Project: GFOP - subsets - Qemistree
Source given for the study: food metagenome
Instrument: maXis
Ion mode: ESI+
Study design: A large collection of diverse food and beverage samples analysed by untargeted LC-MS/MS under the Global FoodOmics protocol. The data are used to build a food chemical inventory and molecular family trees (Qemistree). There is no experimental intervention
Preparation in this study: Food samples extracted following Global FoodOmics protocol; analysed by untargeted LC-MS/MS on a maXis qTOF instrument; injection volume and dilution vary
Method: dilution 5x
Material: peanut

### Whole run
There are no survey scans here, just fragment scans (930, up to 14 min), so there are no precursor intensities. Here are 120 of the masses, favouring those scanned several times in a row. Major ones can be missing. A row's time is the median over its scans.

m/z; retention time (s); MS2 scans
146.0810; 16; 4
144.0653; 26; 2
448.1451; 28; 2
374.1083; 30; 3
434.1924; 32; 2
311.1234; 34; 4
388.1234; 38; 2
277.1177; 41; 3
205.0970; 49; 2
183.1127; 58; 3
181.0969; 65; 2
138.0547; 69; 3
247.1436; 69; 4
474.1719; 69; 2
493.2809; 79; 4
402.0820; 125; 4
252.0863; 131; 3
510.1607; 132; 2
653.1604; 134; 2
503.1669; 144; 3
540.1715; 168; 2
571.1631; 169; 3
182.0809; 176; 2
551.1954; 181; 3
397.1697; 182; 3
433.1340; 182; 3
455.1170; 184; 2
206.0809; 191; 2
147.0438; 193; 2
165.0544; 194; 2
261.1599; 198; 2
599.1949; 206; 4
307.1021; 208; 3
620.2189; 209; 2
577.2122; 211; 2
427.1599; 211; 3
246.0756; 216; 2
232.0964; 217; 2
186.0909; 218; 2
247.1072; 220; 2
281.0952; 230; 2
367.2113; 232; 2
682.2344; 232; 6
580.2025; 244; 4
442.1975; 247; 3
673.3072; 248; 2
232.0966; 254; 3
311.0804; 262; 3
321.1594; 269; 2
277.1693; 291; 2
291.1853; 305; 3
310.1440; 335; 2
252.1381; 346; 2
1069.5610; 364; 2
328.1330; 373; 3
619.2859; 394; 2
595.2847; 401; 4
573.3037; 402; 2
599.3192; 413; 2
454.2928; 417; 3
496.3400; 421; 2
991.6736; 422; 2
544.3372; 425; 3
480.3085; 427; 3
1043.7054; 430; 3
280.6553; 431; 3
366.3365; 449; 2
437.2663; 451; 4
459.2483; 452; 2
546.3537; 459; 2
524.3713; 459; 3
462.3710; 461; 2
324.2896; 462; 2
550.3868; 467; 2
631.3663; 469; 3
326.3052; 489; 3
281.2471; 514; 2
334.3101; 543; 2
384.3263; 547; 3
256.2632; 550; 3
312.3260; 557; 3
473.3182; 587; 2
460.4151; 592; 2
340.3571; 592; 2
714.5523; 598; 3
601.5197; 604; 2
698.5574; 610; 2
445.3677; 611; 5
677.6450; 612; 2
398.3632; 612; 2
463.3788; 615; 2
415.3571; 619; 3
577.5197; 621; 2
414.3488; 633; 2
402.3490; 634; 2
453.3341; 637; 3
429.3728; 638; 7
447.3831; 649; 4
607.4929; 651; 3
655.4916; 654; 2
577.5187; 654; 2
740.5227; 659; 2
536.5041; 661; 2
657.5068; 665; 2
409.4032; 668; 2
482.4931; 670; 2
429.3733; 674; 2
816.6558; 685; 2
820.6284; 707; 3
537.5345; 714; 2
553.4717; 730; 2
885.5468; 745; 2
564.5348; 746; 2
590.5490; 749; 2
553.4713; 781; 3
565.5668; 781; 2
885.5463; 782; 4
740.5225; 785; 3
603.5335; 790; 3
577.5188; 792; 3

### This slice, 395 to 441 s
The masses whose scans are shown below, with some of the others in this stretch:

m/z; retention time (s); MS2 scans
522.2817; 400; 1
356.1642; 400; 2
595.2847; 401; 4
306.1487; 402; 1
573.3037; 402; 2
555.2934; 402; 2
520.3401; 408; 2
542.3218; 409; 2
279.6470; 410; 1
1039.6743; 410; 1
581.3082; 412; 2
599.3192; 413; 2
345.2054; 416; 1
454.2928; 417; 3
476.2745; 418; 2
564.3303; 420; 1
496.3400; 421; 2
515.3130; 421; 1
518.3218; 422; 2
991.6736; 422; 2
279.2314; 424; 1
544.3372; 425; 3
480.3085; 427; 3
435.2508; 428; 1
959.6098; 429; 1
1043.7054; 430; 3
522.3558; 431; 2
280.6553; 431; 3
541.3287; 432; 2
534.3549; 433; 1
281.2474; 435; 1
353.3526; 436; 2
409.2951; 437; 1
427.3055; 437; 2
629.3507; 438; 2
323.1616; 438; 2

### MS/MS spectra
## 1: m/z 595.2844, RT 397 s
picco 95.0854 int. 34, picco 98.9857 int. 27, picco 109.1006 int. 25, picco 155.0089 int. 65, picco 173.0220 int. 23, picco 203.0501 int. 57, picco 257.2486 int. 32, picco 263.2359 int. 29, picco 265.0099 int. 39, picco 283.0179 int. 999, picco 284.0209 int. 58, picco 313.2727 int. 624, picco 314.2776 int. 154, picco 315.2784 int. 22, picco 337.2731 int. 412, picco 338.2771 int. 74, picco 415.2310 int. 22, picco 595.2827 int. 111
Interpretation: Likely the lipid LPI 16:0 (C25H49O12P, [M+Na]+).
Peak formulas, by exact mass:
  595.2827 C25H49NaO12P+ (precursor)
  337.2731 C21H37O3+
  313.2727 C19H37O3+
  283.0179 C6H13NaO9P+

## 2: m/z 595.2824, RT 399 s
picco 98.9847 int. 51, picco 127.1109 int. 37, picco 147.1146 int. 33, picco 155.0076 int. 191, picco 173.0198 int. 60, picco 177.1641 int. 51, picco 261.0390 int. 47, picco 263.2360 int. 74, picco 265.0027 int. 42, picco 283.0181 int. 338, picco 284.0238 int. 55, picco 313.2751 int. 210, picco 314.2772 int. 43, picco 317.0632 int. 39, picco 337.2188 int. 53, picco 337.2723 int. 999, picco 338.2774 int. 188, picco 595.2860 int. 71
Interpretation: Likely the lipid LPI 16:0 (C25H49O12P, [M+Na]+).
Peak formulas, by exact mass:
  595.2860 C25H49NaO12P+ (precursor)
  313.2751 C19H37O3+
  283.0181 C6H13NaO9P+
  263.2360 C18H31O+
  261.0390 C13H9O6+
  177.1641 C13H21+

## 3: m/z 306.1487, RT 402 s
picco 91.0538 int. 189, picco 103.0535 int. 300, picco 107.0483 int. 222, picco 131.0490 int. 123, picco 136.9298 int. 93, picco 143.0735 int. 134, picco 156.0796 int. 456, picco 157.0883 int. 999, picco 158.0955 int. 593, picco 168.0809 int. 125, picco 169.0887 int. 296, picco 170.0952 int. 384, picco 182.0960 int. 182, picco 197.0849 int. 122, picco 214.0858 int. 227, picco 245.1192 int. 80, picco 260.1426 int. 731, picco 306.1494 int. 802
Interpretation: C20H20NO2+; most likely C20H19NO2 as [M+H]+. No structure assigned.
Peak formulas, by exact mass:
  306.1494 C20H20NO2+ (precursor)
  260.1426 C19H18N+ (CH2O2 lost)
  214.0858 C13H12NO2+ (C7H8 lost)
  182.0960 C13H12N+
  169.0887 C12H11N+•
  168.0809 C12H10N+
  158.0955 C11H12N+
  157.0883 C11H11N+•
  143.0735 C10H9N+•
  131.0490 C9H7O+
  107.0483 C7H7O+
  103.0535 C8H7+
  91.0538 C7H7+
Possible structures for C20H19NO2 [M+H]+ (probability):
  0.45 2-(2-methyl-5-phenylpyrrol-1-yl)-3-phenylpropanoic acid, Cc1ccc(-c2ccccc2)n1C(Cc1ccccc1)C(=O)O
  0.55 none of these

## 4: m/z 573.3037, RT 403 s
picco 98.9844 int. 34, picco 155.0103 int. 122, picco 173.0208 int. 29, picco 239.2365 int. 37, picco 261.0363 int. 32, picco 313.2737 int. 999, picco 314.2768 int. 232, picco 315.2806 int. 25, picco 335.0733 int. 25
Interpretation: Comes out with scan 1, and together they fit one molecule, C25H49O12P, as [M+Na]+ there and [M+H]+ here. Likely the lipid LPI 16:0 (C25H49O12P, [M+H]+).
Peak formulas, by exact mass:
  313.2737 C19H37O3+
  155.0103 C3H8O5P+

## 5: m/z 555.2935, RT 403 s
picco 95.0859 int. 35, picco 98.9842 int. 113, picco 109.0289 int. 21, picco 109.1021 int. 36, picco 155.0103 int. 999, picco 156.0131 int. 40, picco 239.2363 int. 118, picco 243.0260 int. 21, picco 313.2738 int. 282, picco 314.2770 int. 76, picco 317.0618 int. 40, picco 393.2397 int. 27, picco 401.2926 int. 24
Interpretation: Likely the lipid LPI 16:0 (C25H49O12P, [M+H-H2O]+).
Peak formulas, by exact mass:
  313.2738 C19H37O3+
  239.2363 C16H31O+
  155.0103 C3H8O5P+
  98.9842 H4O4P+

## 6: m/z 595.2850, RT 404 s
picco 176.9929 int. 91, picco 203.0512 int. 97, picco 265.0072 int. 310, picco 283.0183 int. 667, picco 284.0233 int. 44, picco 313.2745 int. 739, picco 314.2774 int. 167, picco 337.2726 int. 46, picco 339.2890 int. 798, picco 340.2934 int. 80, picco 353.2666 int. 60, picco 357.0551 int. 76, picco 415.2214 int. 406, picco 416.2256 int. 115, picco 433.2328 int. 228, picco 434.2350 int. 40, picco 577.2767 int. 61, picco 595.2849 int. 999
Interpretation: Tentatively the lipid LPI 16:0 (C25H49O12P, [M+Na]+).
Peak formulas, by exact mass:
  595.2849 C25H49NaO12P+ (precursor)
  577.2767 C25H47NaO11P+ (H2O lost)
  433.2328 C19H39NaO7P+
  415.2214 C19H37NaO6P+
  357.0551 C9H19NaO11P+
  353.2666 C19H38NaO4+
  339.2890 C21H39O3+
  313.2745 C19H37O3+
  283.0183 C6H13NaO9P+
  265.0072 C6H11NaO8P+
  176.9929 C3H7NaO5P+

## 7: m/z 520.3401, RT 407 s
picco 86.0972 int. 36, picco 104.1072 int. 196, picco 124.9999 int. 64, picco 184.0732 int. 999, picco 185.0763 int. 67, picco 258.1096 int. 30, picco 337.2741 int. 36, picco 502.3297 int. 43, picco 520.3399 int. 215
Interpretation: LPC 18:2, C26H50NO7P, [M+H]+; lysophosphatidylcholine by its class-specific fragments.
Peak formulas, by exact mass:
  520.3399 C26H51NO7P+ (precursor)
  502.3297 C26H49NO6P+ (H2O lost)
  184.0732 C5H15NO4P+
  124.9999 C2H6O4P+
  104.1072 C5H14NO+

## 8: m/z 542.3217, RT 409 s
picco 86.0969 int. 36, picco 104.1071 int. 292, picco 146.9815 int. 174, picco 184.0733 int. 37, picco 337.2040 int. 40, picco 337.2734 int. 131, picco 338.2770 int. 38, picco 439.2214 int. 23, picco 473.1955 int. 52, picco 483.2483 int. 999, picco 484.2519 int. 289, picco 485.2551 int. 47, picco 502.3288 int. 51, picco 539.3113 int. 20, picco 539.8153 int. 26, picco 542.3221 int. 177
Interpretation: Elutes with scan 7, and the two masses fit one molecule, C26H50NO7P, as [M+H]+ there and [M+Na]+ here. The ion is then C26H50NNaO7P+.
Peak formulas, by exact mass:
  483.2483 C23H41NaO7P+ (C3H9N lost)
  337.2734 C21H37O3+
  146.9815 C2H5NaO4P+
  104.1071 C5H14NO+

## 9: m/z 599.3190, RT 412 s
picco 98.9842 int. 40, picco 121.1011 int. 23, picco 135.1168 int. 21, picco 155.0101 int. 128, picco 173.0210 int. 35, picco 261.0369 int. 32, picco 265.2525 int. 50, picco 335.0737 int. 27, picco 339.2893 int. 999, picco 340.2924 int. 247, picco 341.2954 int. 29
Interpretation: C27H52O12P+; most likely C27H51O12P as [M+H]+. No structure assigned. Class: Glycerophospholipids.
Peak formulas, by exact mass:
  339.2893 C21H39O3+
  265.2525 C18H33O+
  155.0101 C3H8O5P+
  98.9842 H4O4P+

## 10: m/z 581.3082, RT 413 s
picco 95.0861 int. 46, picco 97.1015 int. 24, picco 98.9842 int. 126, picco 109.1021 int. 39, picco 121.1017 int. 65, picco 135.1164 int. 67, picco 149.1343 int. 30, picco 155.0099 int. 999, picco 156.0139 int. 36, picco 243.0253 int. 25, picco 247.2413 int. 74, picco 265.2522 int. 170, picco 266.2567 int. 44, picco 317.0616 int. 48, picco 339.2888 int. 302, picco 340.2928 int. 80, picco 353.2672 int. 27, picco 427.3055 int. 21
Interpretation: Appears at about the same time as scan 9, and together they fit one molecule, C27H51O12P, as [M+H]+ there and [M+H-H2O]+ here. Tentatively the lipid LPI 18:1 (C27H51O12P, [M+H-H2O]+).
Peak formulas, by exact mass:
  339.2888 C21H39O3+
  265.2522 C18H33O+
  247.2413 C18H31+
  155.0099 C3H8O5P+
  135.1164 C10H15+
  121.1017 C9H13+
  98.9842 H4O4P+
  95.0861 C7H11+

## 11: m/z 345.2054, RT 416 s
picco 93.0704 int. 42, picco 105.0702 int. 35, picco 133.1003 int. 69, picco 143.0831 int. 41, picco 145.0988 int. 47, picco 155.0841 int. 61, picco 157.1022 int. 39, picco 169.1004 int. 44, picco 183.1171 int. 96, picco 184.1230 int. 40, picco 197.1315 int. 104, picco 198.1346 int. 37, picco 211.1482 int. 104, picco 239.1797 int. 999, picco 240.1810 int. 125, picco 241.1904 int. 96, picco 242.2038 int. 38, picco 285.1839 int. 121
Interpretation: Composition C21H29O4+; not identified further.
Peak formulas, by exact mass:
  285.1839 C19H25O2+ (C2H4O2 lost)
  239.1797 C18H23+
  211.1482 C16H19+
  183.1171 C14H15+
  169.1004 C13H13+
  133.1003 C10H13+
  93.0704 C7H9+

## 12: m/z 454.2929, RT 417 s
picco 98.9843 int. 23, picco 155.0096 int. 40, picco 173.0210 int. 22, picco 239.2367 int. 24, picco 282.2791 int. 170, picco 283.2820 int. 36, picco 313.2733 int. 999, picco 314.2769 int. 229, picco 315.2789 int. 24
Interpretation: Lipid: LPE 16:0 (C21H44NO7P, [M+H]+). Branching and the place of the chain on the backbone are not determined.
Peak formulas, by exact mass:
  313.2733 C19H37O3+
  282.2791 C18H36NO+
  155.0096 C3H8O5P+

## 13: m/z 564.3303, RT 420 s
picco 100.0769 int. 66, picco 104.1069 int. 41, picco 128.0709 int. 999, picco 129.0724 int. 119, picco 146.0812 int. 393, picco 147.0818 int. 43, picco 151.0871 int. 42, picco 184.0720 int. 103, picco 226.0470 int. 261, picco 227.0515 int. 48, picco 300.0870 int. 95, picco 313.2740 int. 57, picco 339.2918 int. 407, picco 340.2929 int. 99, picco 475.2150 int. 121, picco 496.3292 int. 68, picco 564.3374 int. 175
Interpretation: By mass alone: 146.0812 C6H12NO3+, 128.0709 C6H10NO2+. Formula: undetermined. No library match.

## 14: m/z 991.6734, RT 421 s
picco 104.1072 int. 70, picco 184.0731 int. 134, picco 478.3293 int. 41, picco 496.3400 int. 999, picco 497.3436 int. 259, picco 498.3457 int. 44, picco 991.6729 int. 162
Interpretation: Composition C48H101N2O14P2+; not identified further. Class: Glycerophospholipids.
Peak formulas, by exact mass:
  991.6729 C48H101N2O14P2+ (precursor)
  478.3293 C24H49NO6P+
  184.0731 C5H15NO4P+
  104.1072 C5H14NO+

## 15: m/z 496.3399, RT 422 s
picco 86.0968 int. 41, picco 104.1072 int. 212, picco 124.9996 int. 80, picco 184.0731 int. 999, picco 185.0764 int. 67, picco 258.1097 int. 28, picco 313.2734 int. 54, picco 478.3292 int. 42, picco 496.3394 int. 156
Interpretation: lysophosphatidylcholine; LPC 16:0; C24H50NO7P; [M+H]+.
Peak formulas, by exact mass:
  496.3394 C24H51NO7P+ (precursor)
  478.3292 C24H49NO6P+ (H2O lost)
  313.2734 C19H37O3+
  184.0731 C5H15NO4P+
  124.9996 C2H6O4P+
  104.1072 C5H14NO+
  86.0968 C5H12N+

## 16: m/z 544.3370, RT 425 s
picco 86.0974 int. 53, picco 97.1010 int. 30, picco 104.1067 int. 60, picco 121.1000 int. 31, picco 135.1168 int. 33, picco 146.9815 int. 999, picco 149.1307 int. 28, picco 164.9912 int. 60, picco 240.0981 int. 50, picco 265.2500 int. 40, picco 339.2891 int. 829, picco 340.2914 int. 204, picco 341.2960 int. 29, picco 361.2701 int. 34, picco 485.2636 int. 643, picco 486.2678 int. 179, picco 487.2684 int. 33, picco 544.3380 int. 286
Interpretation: C26H52NNaO7P+; most likely C26H52NO7P as [M+Na]+. No structure assigned. Class: Glycerophospholipids.
Peak formulas, by exact mass:
  544.3380 C26H52NNaO7P+ (precursor)
  485.2636 C23H43NaO7P+ (C3H9N lost)
  339.2891 C21H39O3+
  265.2500 C16H34NaO+
  146.9815 C2H5NaO4P+
  104.1067 C5H14NO+
  86.0974 C5H12N+

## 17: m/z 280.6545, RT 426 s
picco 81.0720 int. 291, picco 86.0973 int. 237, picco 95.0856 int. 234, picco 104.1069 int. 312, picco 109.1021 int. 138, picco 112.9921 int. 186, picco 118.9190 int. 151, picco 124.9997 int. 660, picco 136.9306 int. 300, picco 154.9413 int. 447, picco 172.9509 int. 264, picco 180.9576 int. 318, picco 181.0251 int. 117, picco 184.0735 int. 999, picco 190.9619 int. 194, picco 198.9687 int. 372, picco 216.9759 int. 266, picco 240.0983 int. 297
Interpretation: Likely inorganic or metal-containing ion. A better scan would help confirm this.

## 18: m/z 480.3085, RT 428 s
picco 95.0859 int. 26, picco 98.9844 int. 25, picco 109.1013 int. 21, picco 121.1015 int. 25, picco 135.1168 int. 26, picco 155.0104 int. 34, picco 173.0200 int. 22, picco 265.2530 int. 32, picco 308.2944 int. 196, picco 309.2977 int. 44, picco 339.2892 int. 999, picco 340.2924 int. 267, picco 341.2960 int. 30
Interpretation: LPE 18:1, C23H46NO7P, [M+H]+; lysophosphatidylethanolamine by its class-specific fragments.
Peak formulas, by exact mass:
  339.2892 C21H39O3+
  308.2944 C20H38NO+

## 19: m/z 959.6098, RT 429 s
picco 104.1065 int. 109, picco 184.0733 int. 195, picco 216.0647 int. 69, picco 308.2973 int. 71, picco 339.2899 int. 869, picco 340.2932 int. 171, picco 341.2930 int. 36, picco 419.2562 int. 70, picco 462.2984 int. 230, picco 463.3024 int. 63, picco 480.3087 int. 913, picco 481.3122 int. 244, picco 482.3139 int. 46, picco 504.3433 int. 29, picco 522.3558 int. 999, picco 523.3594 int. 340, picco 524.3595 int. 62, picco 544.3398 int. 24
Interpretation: Appears at about the same time as scan 18, and together they fit one molecule, C23H46NO7P, as [M+H]+ there and [2M+H]+ here. The ion is then C46H93N2O14P2+.
Peak formulas, by exact mass:
  339.2899 C21H39O3+
  216.0647 C12H10NO3+
  184.0733 C5H15NO4P+
  104.1065 C5H14NO+

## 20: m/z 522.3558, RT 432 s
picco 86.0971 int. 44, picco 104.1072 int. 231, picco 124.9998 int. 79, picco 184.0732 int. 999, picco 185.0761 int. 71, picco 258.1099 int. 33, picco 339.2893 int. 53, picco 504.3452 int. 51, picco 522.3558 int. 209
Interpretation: [M+H]+ of LPC 18:1, C26H52NO7P (rule-based lipid annotation).
Peak formulas, by exact mass:
  522.3558 C26H53NO7P+ (precursor)
  504.3452 C26H51NO6P+ (H2O lost)
  339.2893 C21H39O3+
  184.0732 C5H15NO4P+
  124.9998 C2H6O4P+
  104.1072 C5H14NO+
  86.0971 C5H12N+

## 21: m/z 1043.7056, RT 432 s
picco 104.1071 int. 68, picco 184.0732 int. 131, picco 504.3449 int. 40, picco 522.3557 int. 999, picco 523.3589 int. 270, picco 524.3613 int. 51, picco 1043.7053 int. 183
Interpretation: Elutes with scan 20, and together they fit one molecule, C26H52NO7P, as [M+H]+ there and [2M+H]+ here. The ion is then C52H105N2O14P2+.

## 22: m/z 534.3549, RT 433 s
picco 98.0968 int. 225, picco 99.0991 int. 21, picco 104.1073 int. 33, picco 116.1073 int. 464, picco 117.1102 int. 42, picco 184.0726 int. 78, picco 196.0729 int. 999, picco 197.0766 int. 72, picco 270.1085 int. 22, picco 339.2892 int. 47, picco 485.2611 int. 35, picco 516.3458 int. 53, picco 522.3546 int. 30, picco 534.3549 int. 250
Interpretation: Likely the lipid LPC 19:2 (C27H52NO7P, [M+H]+).
Peak formulas, by exact mass:
  534.3549 C27H53NO7P+ (precursor)
  516.3458 C27H51NO6P+ (H2O lost)
  339.2892 C21H39O3+
  196.0729 C6H15NO4P+
  184.0726 C5H15NO4P+
  116.1073 C6H14NO+
  98.0968 C6H12N+

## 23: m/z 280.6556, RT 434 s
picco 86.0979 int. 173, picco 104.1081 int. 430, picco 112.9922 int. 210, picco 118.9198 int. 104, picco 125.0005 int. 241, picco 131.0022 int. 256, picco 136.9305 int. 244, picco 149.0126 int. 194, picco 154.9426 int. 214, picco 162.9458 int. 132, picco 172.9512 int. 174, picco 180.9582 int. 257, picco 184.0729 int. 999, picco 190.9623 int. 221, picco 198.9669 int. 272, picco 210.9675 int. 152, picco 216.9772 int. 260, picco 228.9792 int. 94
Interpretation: Likely inorganic or metal-containing ion. A better scan would help confirm this.

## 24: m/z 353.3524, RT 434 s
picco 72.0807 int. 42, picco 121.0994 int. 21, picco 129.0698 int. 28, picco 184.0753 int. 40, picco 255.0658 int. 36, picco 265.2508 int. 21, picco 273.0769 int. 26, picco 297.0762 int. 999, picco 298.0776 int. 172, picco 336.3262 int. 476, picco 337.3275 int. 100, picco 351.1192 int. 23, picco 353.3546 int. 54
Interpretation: Best ion formula, uncertain: C22H45N2O+. Some main peaks are unassigned, so the spectrum may be mixed.

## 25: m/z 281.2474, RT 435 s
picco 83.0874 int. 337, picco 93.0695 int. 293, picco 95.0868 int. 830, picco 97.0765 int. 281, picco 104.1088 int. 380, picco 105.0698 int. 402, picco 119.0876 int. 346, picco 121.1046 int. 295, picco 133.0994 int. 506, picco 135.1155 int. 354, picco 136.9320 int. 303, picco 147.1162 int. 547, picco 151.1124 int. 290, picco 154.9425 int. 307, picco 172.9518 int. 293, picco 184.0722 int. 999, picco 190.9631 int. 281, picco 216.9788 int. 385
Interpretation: By mass alone: 151.1124 C10H15O+, 93.0695 C7H9+. Formula: undetermined. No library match.

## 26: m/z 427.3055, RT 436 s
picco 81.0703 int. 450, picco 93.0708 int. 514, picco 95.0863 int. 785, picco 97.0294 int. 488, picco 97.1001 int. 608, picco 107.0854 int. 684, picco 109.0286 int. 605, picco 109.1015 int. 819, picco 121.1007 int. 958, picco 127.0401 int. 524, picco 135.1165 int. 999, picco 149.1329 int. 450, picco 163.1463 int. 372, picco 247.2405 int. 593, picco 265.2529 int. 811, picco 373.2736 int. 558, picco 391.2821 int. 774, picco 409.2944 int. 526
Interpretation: Mass differences fit H2O to 409.2944, 3 H2O to 373.2736, C6H10O5 to 265.2529. Formula candidates: C24H43O6+ 0.90. If right, neutral C24H42O6, [M+H]+. Assuming C24H43O6+: assigned ions: 409.2944 C24H41O5+, 373.2736 C24H37O3+, 265.2529 C18H33O+, 149.1329 C11H17+, 135.1165 C10H15+, 121.1007 C9H13+, 109.1015 C8H13+, 109.0286 C6H5O2+, 107.0854 C8H11+, 97.0294 C5H5O2+, 95.0863 C7H11+, 93.0708 C7H9+, 81.0703 C6H9+. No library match.

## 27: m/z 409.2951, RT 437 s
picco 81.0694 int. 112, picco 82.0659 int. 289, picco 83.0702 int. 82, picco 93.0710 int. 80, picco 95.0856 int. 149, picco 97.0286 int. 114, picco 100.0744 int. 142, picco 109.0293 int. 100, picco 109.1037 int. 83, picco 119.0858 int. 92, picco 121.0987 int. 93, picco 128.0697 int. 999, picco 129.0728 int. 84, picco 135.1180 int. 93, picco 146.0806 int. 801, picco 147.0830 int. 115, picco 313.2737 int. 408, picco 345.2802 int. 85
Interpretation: Best ion formula, uncertain: C24H41O5+. This ion alone may not settle the call.

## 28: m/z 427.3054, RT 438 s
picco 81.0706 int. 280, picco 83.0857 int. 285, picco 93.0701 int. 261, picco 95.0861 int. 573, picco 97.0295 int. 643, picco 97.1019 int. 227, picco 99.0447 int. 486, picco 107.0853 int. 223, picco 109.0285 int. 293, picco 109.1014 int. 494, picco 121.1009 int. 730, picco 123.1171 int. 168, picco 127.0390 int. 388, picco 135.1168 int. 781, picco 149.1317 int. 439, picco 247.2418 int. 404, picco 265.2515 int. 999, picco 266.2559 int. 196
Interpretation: Best ion formula, uncertain: C24H43O6+.
Peak formulas, by exact mass:
  265.2515 C18H33O+
  247.2418 C18H31+
  149.1317 C11H17+
  135.1168 C10H15+
  127.0390 C6H7O3+
  123.1171 C9H15+
  121.1009 C9H13+
  109.1014 C8H13+
  109.0285 C6H5O2+
  107.0853 C8H11+
  99.0447 C5H7O2+
  97.1019 C7H13+
  95.0861 C7H11+
  93.0701 C7H9+
  83.0857 C6H11+
  81.0706 C6H9+

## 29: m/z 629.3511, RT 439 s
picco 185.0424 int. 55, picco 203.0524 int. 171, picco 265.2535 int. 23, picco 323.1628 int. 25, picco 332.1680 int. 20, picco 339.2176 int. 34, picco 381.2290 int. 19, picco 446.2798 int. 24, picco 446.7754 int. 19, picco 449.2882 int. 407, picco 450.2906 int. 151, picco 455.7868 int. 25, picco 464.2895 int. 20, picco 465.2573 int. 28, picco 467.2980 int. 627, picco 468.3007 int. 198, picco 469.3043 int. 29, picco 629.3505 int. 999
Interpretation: C30H54NaO12+; most likely C30H54O12 as [M+Na]+. No structure assigned.
Peak formulas, by exact mass:
  629.3505 C30H54NaO12+ (precursor)
  467.2980 C24H44NaO7+
  449.2882 C24H42NaO6+
  339.2176 C19H31O5+
  203.0524 C6H12NaO6+
  185.0424 C6H10NaO5+
Possible structures for C30H54O12 [M+Na]+ (probability):
  0.12 CCCCCCCCC=CCCCCCCCC(=O)OCC1OC(CO)(OC2OC(CO)C(O)C(O)C2O)C(O)C1O
  0.06 CCCCCCCCC=CCCCCCCCC(=O)OCC1OC(OC2OC(CO)C(O)C(O)C2O)C(O)C(O)C1O
  0.06 CCCCCCCCC=CCCCCCCCC(=O)OC1C(O)C(CO)OC1(CO)OC1OC(CO)C(O)C(O)C1O
  0.06 CCCCCCCCC=CCCCCCCCC(=O)OCC1OC(OC2(CO)OC(CO)C(O)C2O)C(O)C(O)C1O
  0.04 CCCCCCCCC=CCCCCCCCC(=O)OCC1(OC2OC(CO)C(O)C(O)C2O)OC(CO)C(O)C1O
  0.66 none of these

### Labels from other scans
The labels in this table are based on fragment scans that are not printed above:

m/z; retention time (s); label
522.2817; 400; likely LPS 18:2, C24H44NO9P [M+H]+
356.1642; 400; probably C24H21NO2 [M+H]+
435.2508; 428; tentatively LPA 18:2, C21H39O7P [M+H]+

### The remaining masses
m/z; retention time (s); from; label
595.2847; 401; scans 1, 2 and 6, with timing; probably [M+Na]+ of the molecule that gives 573.3037 (likely LPI 16:0)
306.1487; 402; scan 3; probably C20H19NO2 [M+H]+
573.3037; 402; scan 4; likely LPI 16:0, C25H49O12P [M+H]+
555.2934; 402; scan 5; likely LPI 16:0, C25H49O12P [M+H-H2O]+
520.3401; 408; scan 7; LPC 18:2, C26H50NO7P [M+H]+
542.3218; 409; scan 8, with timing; probably [M+Na]+ of the molecule that gives 520.3401 (LPC 18:2)
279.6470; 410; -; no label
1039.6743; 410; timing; probably [2M+H]+ of the molecule that gives 520.3401 (LPC 18:2)
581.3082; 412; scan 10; tentatively LPI 18:1, C27H51O12P [M+H-H2O]+
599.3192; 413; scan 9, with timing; probably [M+H]+ of the molecule that gives 581.3082 (tentatively LPI 18:1)
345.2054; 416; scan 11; C21H29O4+
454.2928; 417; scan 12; LPE 16:0, C21H44NO7P [M+H]+
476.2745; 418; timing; probably [M+Na]+ of the molecule that gives 454.2928 (LPE 16:0)
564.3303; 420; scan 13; no label
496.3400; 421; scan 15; LPC 16:0, C24H50NO7P [M+H]+
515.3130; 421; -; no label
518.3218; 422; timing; probably [M+Na]+ of the molecule that gives 496.3400 (LPC 16:0)
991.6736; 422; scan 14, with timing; probably [2M+H]+ of the molecule that gives 496.3400 (LPC 16:0)
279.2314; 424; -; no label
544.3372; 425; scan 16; probably C26H52NO7P [M+Na]+
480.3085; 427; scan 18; LPE 18:1, C23H46NO7P [M+H]+
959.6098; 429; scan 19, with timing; probably [2M+H]+ of the molecule that gives 480.3085 (LPE 18:1)
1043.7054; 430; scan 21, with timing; probably [2M+H]+ of the molecule that gives 522.3558 (LPC 18:1)
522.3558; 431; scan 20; LPC 18:1, C26H52NO7P [M+H]+
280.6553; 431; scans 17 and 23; probably an inorganic or metal-containing ion
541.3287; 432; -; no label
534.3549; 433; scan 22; likely LPC 19:2, C27H52NO7P [M+H]+
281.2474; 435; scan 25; no label
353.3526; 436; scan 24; tentatively C22H45N2O+ (the spectrum may be mixed)
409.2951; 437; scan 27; tentatively C24H41O5+
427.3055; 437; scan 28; tentatively C24H43O6+
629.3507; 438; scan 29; probably C30H54O12 [M+Na]+
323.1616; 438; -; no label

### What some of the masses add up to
- At 402 s, 2 masses probably come from one molecule, likely LPI 16:0 (C25H49O12P): 573.3037 [M+H]+ and 595.2847 [M+Na]+.
- At 408 s, 3 masses probably come from one molecule, LPC 18:2 (C26H50NO7P): 520.3401 [M+H]+, 542.3218 [M+Na]+ and 1039.6743 [2M+H]+.
- At 412 s, 2 masses probably come from one molecule, tentatively LPI 18:1 (C27H51O12P): 581.3082 [M+H-H2O]+ and 599.3192 [M+H]+.
- At 417 s, 2 masses probably come from one molecule, LPE 16:0 (C21H44NO7P): 454.2928 [M+H]+ and 476.2745 [M+Na]+.
- At 421 s, 3 masses probably come from one molecule, LPC 16:0 (C24H50NO7P): 496.3400 [M+H]+, 518.3218 [M+Na]+ and 991.6736 [2M+H]+.
- At 427 s, 2 masses probably come from one molecule, LPE 18:1 (C23H46NO7P): 480.3085 [M+H]+ and 959.6098 [2M+H]+.
- At 431 s, 2 masses probably come from one molecule, LPC 18:1 (C26H52NO7P): 522.3558 [M+H]+ and 1043.7054 [2M+H]+.